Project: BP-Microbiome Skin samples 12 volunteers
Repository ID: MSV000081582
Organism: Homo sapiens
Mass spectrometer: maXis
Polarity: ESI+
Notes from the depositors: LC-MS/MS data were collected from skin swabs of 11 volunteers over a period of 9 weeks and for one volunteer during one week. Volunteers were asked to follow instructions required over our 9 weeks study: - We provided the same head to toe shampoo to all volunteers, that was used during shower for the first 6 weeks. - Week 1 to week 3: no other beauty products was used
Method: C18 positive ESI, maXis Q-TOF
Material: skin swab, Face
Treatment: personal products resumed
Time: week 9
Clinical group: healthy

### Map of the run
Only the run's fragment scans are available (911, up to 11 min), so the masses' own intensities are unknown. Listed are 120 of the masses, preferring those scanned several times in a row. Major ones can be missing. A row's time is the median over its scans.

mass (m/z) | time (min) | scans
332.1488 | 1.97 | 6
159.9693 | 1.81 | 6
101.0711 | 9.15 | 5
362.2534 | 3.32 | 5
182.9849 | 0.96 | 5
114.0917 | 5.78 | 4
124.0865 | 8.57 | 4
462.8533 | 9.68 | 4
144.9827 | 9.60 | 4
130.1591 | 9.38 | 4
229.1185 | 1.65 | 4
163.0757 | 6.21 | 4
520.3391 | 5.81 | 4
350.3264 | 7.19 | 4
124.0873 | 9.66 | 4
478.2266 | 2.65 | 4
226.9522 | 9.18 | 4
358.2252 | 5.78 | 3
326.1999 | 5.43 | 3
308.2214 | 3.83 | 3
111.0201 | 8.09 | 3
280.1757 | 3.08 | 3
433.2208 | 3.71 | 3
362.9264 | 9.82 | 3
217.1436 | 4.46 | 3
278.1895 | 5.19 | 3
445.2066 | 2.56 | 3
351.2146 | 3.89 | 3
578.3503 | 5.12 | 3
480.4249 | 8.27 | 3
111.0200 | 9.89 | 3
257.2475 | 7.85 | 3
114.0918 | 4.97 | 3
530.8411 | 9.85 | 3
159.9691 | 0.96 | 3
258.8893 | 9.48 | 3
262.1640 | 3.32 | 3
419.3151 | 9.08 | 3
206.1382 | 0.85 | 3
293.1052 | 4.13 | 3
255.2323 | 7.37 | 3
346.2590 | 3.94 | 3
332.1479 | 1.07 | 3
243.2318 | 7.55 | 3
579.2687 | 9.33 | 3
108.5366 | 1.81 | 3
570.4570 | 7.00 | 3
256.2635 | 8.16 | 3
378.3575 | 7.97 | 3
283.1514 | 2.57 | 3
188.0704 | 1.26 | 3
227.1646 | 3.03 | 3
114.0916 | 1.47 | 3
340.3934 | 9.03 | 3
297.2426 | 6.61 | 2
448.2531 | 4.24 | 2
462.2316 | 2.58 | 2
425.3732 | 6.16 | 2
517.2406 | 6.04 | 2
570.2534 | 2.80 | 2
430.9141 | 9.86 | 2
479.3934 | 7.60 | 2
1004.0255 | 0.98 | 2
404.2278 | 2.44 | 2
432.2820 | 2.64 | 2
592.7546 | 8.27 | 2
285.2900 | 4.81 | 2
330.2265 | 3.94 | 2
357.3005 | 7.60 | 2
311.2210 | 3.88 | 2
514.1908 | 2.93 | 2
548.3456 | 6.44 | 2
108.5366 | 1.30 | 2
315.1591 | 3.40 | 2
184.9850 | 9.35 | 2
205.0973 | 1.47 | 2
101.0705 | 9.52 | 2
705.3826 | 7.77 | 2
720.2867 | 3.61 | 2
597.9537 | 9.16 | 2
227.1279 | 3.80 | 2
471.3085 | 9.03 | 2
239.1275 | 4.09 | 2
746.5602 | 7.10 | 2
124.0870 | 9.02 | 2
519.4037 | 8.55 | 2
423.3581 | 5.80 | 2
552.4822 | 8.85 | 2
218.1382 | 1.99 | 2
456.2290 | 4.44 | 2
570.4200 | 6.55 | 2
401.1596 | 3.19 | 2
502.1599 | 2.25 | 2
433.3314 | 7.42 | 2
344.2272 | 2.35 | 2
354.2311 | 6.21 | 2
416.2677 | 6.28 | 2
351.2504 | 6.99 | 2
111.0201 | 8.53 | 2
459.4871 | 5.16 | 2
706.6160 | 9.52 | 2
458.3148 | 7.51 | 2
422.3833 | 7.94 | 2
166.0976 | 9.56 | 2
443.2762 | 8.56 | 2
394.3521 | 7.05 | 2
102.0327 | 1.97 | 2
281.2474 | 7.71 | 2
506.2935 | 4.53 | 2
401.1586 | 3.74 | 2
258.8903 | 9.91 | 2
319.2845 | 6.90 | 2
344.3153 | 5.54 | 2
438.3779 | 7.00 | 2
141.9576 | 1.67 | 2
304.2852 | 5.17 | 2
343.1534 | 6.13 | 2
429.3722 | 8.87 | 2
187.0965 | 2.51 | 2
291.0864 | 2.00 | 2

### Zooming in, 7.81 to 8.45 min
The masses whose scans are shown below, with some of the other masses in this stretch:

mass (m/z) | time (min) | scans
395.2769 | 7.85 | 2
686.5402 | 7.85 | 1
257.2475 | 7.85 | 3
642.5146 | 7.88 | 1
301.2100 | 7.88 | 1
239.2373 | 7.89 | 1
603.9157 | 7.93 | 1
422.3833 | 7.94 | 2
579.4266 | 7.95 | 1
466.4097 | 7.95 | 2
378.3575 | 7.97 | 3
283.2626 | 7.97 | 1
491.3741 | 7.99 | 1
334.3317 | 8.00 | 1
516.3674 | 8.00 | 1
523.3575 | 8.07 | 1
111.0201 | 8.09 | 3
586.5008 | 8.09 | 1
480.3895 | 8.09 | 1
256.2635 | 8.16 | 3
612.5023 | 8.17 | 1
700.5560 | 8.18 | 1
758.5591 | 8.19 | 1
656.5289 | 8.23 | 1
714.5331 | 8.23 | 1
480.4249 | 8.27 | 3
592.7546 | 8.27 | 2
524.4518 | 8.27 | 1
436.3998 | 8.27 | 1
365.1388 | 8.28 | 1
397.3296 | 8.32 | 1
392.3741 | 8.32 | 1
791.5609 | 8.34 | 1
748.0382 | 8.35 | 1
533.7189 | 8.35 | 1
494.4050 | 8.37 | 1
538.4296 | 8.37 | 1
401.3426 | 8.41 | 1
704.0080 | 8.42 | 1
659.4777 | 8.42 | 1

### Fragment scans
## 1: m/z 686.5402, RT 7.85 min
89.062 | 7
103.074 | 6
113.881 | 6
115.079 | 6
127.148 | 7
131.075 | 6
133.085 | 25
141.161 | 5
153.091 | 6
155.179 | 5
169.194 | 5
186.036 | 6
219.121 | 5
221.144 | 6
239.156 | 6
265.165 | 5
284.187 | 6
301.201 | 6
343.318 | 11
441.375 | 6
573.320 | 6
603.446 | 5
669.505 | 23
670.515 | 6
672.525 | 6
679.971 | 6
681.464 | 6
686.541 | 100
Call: Ion formula probably C35H76NO11+. A better scan would help confirm this.

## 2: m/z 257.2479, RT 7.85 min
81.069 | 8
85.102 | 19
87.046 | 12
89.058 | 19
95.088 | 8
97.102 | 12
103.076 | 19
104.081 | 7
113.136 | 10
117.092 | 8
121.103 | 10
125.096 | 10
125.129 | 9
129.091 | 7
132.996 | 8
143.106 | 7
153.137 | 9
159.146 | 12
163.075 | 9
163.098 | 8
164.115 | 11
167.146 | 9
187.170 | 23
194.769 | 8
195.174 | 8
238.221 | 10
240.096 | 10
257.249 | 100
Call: Ion formula probably C16H33O2+.

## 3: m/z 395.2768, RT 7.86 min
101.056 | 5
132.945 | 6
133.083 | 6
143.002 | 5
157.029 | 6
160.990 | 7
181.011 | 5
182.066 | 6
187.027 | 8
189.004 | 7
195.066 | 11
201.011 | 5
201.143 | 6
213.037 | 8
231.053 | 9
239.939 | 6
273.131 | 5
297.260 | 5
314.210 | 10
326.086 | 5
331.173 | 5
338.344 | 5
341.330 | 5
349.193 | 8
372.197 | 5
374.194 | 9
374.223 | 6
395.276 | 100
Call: Ion formula probably C21H40NaO5+. Another ion of the same compound would help confirm this.

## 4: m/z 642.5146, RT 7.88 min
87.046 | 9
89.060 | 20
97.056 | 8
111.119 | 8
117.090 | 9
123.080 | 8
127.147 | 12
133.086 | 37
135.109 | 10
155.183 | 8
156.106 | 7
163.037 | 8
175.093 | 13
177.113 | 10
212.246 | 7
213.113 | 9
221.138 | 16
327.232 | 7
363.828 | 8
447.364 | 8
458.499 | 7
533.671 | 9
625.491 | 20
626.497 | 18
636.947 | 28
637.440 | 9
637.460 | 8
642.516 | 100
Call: Ion formula probably C33H72NO10+.

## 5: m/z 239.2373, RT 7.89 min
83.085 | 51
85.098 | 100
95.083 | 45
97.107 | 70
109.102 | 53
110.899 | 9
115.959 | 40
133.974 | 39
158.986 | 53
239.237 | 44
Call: Ion formula probably C16H31O+. A better scan would help confirm this. Much of the strong signal is not assigned to this ion.

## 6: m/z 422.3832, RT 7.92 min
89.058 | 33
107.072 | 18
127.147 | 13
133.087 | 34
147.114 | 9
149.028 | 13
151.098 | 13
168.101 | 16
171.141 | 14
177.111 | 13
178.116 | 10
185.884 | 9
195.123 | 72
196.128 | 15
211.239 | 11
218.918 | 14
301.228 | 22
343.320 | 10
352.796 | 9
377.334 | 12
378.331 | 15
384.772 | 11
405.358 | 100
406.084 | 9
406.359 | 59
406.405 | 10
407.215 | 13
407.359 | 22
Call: Ion formula probably C23H52NO5+. A better scan would help confirm this.

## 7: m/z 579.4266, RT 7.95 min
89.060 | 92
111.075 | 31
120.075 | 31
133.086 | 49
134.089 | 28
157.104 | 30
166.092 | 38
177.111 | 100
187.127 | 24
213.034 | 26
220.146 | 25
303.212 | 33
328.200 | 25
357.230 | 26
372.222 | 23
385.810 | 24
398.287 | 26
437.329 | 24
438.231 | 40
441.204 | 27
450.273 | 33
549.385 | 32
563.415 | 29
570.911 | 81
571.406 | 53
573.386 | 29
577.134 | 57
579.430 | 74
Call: Ion formula probably C34H59O7+. Much of the strong signal is not assigned to this ion.

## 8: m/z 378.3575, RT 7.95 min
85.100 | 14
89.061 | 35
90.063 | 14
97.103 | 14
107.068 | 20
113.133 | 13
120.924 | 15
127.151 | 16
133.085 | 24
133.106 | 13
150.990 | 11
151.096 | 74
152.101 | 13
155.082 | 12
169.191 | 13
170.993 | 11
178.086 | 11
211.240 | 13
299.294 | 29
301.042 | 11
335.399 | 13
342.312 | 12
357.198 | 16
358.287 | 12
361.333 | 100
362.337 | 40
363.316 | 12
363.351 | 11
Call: Ion formula probably C21H48NO4+. A better scan would help confirm this.

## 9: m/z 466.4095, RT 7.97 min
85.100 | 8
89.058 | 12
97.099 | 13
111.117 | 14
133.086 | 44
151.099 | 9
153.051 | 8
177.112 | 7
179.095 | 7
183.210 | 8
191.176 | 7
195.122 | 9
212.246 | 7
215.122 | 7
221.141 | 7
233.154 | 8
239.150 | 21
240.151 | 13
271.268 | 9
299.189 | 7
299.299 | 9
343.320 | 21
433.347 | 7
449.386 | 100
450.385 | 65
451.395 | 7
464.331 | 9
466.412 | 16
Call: Ion formula probably C25H56NO6+. Another ion of the same compound would help confirm this.
Assigned peaks: 85.100: C6H13+ | 111.117: C8H15+ | 183.210: C13H27+ | 195.122: C8H19O5+ | 239.150: C10H23O6+ | 449.386: C25H53O6+ | 466.412: C25H56NO6+ precursor

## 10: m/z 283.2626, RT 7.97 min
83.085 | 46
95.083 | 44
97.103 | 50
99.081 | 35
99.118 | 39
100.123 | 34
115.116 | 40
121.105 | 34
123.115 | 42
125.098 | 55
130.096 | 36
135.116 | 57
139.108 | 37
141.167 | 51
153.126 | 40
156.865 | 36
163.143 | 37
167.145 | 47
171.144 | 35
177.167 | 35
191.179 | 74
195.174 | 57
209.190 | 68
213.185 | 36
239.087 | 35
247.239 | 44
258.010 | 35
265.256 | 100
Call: The ion is C18H35O2+. Much of the strong signal is not assigned to this ion.

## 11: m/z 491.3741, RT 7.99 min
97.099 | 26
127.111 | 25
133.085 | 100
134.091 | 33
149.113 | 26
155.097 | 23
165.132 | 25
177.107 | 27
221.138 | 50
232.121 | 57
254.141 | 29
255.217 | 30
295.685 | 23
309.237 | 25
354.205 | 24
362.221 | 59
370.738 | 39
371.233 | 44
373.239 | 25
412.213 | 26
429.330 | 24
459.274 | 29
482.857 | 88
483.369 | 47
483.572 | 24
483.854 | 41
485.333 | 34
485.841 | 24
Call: Ion formula probably C30H51O5+. A better scan would help confirm this. Much of the strong signal is not assigned to this ion.

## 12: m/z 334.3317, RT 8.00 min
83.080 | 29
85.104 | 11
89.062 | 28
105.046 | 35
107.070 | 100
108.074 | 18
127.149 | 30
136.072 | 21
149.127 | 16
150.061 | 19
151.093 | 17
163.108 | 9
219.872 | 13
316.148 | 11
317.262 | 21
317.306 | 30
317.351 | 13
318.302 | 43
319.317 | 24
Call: Ion formula probably C19H44NO3+. A better scan would help confirm this.

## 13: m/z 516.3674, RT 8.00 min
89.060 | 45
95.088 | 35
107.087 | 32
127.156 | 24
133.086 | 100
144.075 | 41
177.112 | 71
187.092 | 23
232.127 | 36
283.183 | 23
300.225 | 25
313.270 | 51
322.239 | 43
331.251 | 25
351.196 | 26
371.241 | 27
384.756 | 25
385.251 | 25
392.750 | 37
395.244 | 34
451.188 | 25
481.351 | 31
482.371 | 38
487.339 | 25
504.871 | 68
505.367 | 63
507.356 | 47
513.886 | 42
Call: Fragments with one fitting formula: 107.087 C8H11+, 89.060 C4H9O2+. Possible markers: 89.060 (polyethylene glycol unit).

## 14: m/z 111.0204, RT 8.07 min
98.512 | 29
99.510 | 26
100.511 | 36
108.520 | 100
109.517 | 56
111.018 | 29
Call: Ion formula probably C2H8O3P+. A better scan would help confirm this. Much of the strong signal is not assigned to this ion.

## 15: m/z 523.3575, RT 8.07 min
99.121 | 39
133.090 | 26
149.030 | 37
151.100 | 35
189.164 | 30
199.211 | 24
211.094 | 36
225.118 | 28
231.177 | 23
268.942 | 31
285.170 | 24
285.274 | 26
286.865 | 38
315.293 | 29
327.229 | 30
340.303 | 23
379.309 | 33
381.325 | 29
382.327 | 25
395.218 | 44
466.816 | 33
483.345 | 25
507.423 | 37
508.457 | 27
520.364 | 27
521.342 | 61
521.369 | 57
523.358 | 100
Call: Ion formula probably C28H52NaO7+. Another ion of the same compound would help confirm this. Much of the strong signal is not assigned to this ion.

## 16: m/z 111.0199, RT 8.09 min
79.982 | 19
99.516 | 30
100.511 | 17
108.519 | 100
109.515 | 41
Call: Ion formula probably C2H8O3P+. A better scan would help confirm this. Much of the strong signal is not assigned to this ion.

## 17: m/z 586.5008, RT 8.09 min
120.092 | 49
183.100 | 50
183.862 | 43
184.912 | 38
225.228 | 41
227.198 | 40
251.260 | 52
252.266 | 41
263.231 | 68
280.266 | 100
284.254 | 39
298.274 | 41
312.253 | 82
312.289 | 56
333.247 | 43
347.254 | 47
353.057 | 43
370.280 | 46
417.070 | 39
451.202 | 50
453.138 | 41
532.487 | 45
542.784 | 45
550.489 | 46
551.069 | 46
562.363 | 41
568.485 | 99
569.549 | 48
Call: Ion formula probably C34H68NO6+. A better scan would help confirm this. Much of the strong signal is not assigned to this ion.

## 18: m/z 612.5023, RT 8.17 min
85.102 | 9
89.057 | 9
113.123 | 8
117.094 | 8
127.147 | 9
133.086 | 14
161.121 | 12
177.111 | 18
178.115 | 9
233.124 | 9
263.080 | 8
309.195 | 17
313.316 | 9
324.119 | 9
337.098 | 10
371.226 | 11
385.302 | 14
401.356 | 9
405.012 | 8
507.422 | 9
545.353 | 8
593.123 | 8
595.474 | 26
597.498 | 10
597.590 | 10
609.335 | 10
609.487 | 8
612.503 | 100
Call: Ion formula probably C32H70NO9+.

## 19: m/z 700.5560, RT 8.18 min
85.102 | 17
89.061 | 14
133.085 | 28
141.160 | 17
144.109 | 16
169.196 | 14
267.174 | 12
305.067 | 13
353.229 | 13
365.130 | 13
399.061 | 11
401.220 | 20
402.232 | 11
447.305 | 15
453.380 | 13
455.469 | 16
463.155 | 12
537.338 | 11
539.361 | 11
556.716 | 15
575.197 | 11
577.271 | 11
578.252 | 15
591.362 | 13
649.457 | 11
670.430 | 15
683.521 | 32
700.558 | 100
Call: Ion formula probably C36H78NO11+. A better scan would help confirm this.

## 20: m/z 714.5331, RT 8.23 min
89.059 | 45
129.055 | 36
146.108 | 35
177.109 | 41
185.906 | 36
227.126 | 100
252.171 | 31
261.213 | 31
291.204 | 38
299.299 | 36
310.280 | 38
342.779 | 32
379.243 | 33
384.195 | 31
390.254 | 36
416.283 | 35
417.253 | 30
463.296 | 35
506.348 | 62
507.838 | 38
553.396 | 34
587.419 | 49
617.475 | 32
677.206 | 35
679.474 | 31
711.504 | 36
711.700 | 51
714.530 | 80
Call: Fragments with one fitting formula: 89.059 C4H9O2+. Possible markers: 89.059 (polyethylene glycol unit).

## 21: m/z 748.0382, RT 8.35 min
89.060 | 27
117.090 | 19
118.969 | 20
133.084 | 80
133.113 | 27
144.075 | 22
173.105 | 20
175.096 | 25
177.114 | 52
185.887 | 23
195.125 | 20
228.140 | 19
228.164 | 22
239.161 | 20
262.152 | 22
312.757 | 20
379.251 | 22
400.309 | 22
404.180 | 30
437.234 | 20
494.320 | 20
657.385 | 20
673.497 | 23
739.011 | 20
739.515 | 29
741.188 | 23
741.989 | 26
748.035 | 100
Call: Fragments with one fitting formula: 144.075 C5H10N3O2+, 89.060 C4H9O2+. Possible markers: 89.060 (polyethylene glycol unit).

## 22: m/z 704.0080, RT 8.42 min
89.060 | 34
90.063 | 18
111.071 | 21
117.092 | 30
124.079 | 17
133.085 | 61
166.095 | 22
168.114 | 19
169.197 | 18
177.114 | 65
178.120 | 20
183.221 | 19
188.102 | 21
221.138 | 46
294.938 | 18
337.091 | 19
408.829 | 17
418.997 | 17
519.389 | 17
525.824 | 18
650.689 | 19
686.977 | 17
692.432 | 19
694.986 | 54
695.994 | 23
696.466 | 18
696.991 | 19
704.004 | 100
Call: Neutral losses: NH3 to 686.977. Fragments with one fitting formula: 117.092 C6H13O2+, 89.060 C4H9O2+. Possible markers: 89.060 (polyethylene glycol unit).

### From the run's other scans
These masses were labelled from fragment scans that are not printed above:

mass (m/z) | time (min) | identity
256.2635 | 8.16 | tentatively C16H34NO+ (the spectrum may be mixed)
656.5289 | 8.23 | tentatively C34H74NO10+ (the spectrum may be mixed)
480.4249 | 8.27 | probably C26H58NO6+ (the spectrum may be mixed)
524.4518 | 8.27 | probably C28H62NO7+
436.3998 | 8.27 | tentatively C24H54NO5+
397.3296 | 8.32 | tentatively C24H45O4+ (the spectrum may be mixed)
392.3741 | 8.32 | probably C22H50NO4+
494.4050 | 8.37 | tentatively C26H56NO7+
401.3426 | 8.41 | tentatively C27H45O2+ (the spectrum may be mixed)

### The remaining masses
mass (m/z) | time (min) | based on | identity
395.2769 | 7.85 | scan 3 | tentatively C21H40NaO5+
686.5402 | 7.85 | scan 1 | tentatively C35H76NO11+
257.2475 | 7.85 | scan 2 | tentatively C16H33O2+
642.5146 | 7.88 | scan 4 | tentatively C33H72NO10+
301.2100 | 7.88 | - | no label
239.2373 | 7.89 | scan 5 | tentatively C16H31O+ (the spectrum may be mixed)
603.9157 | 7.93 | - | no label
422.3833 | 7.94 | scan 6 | tentatively C23H52NO5+
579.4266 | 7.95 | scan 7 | tentatively C34H59O7+ (the spectrum may be mixed)
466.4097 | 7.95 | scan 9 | tentatively C25H56NO6+
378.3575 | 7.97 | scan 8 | tentatively C21H48NO4+
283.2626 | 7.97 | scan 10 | probably C18H35O2+ (the spectrum may be mixed)
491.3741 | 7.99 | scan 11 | tentatively C30H51O5+ (the spectrum may be mixed)
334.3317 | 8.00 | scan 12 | tentatively C19H44NO3+
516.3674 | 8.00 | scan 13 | no label
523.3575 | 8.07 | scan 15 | tentatively C28H52NaO7+ (the spectrum may be mixed)
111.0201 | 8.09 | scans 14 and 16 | tentatively C2H8O3P+ (the spectrum may be mixed)
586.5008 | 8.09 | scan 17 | tentatively C34H68NO6+ (the spectrum may be mixed)
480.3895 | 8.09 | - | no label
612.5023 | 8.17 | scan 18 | tentatively C32H70NO9+
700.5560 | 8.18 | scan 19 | tentatively C36H78NO11+
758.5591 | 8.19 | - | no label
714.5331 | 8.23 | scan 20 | no label
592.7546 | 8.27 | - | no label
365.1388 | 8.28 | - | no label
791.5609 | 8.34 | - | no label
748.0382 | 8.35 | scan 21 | no label
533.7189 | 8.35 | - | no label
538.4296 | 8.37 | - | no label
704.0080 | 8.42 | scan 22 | no label
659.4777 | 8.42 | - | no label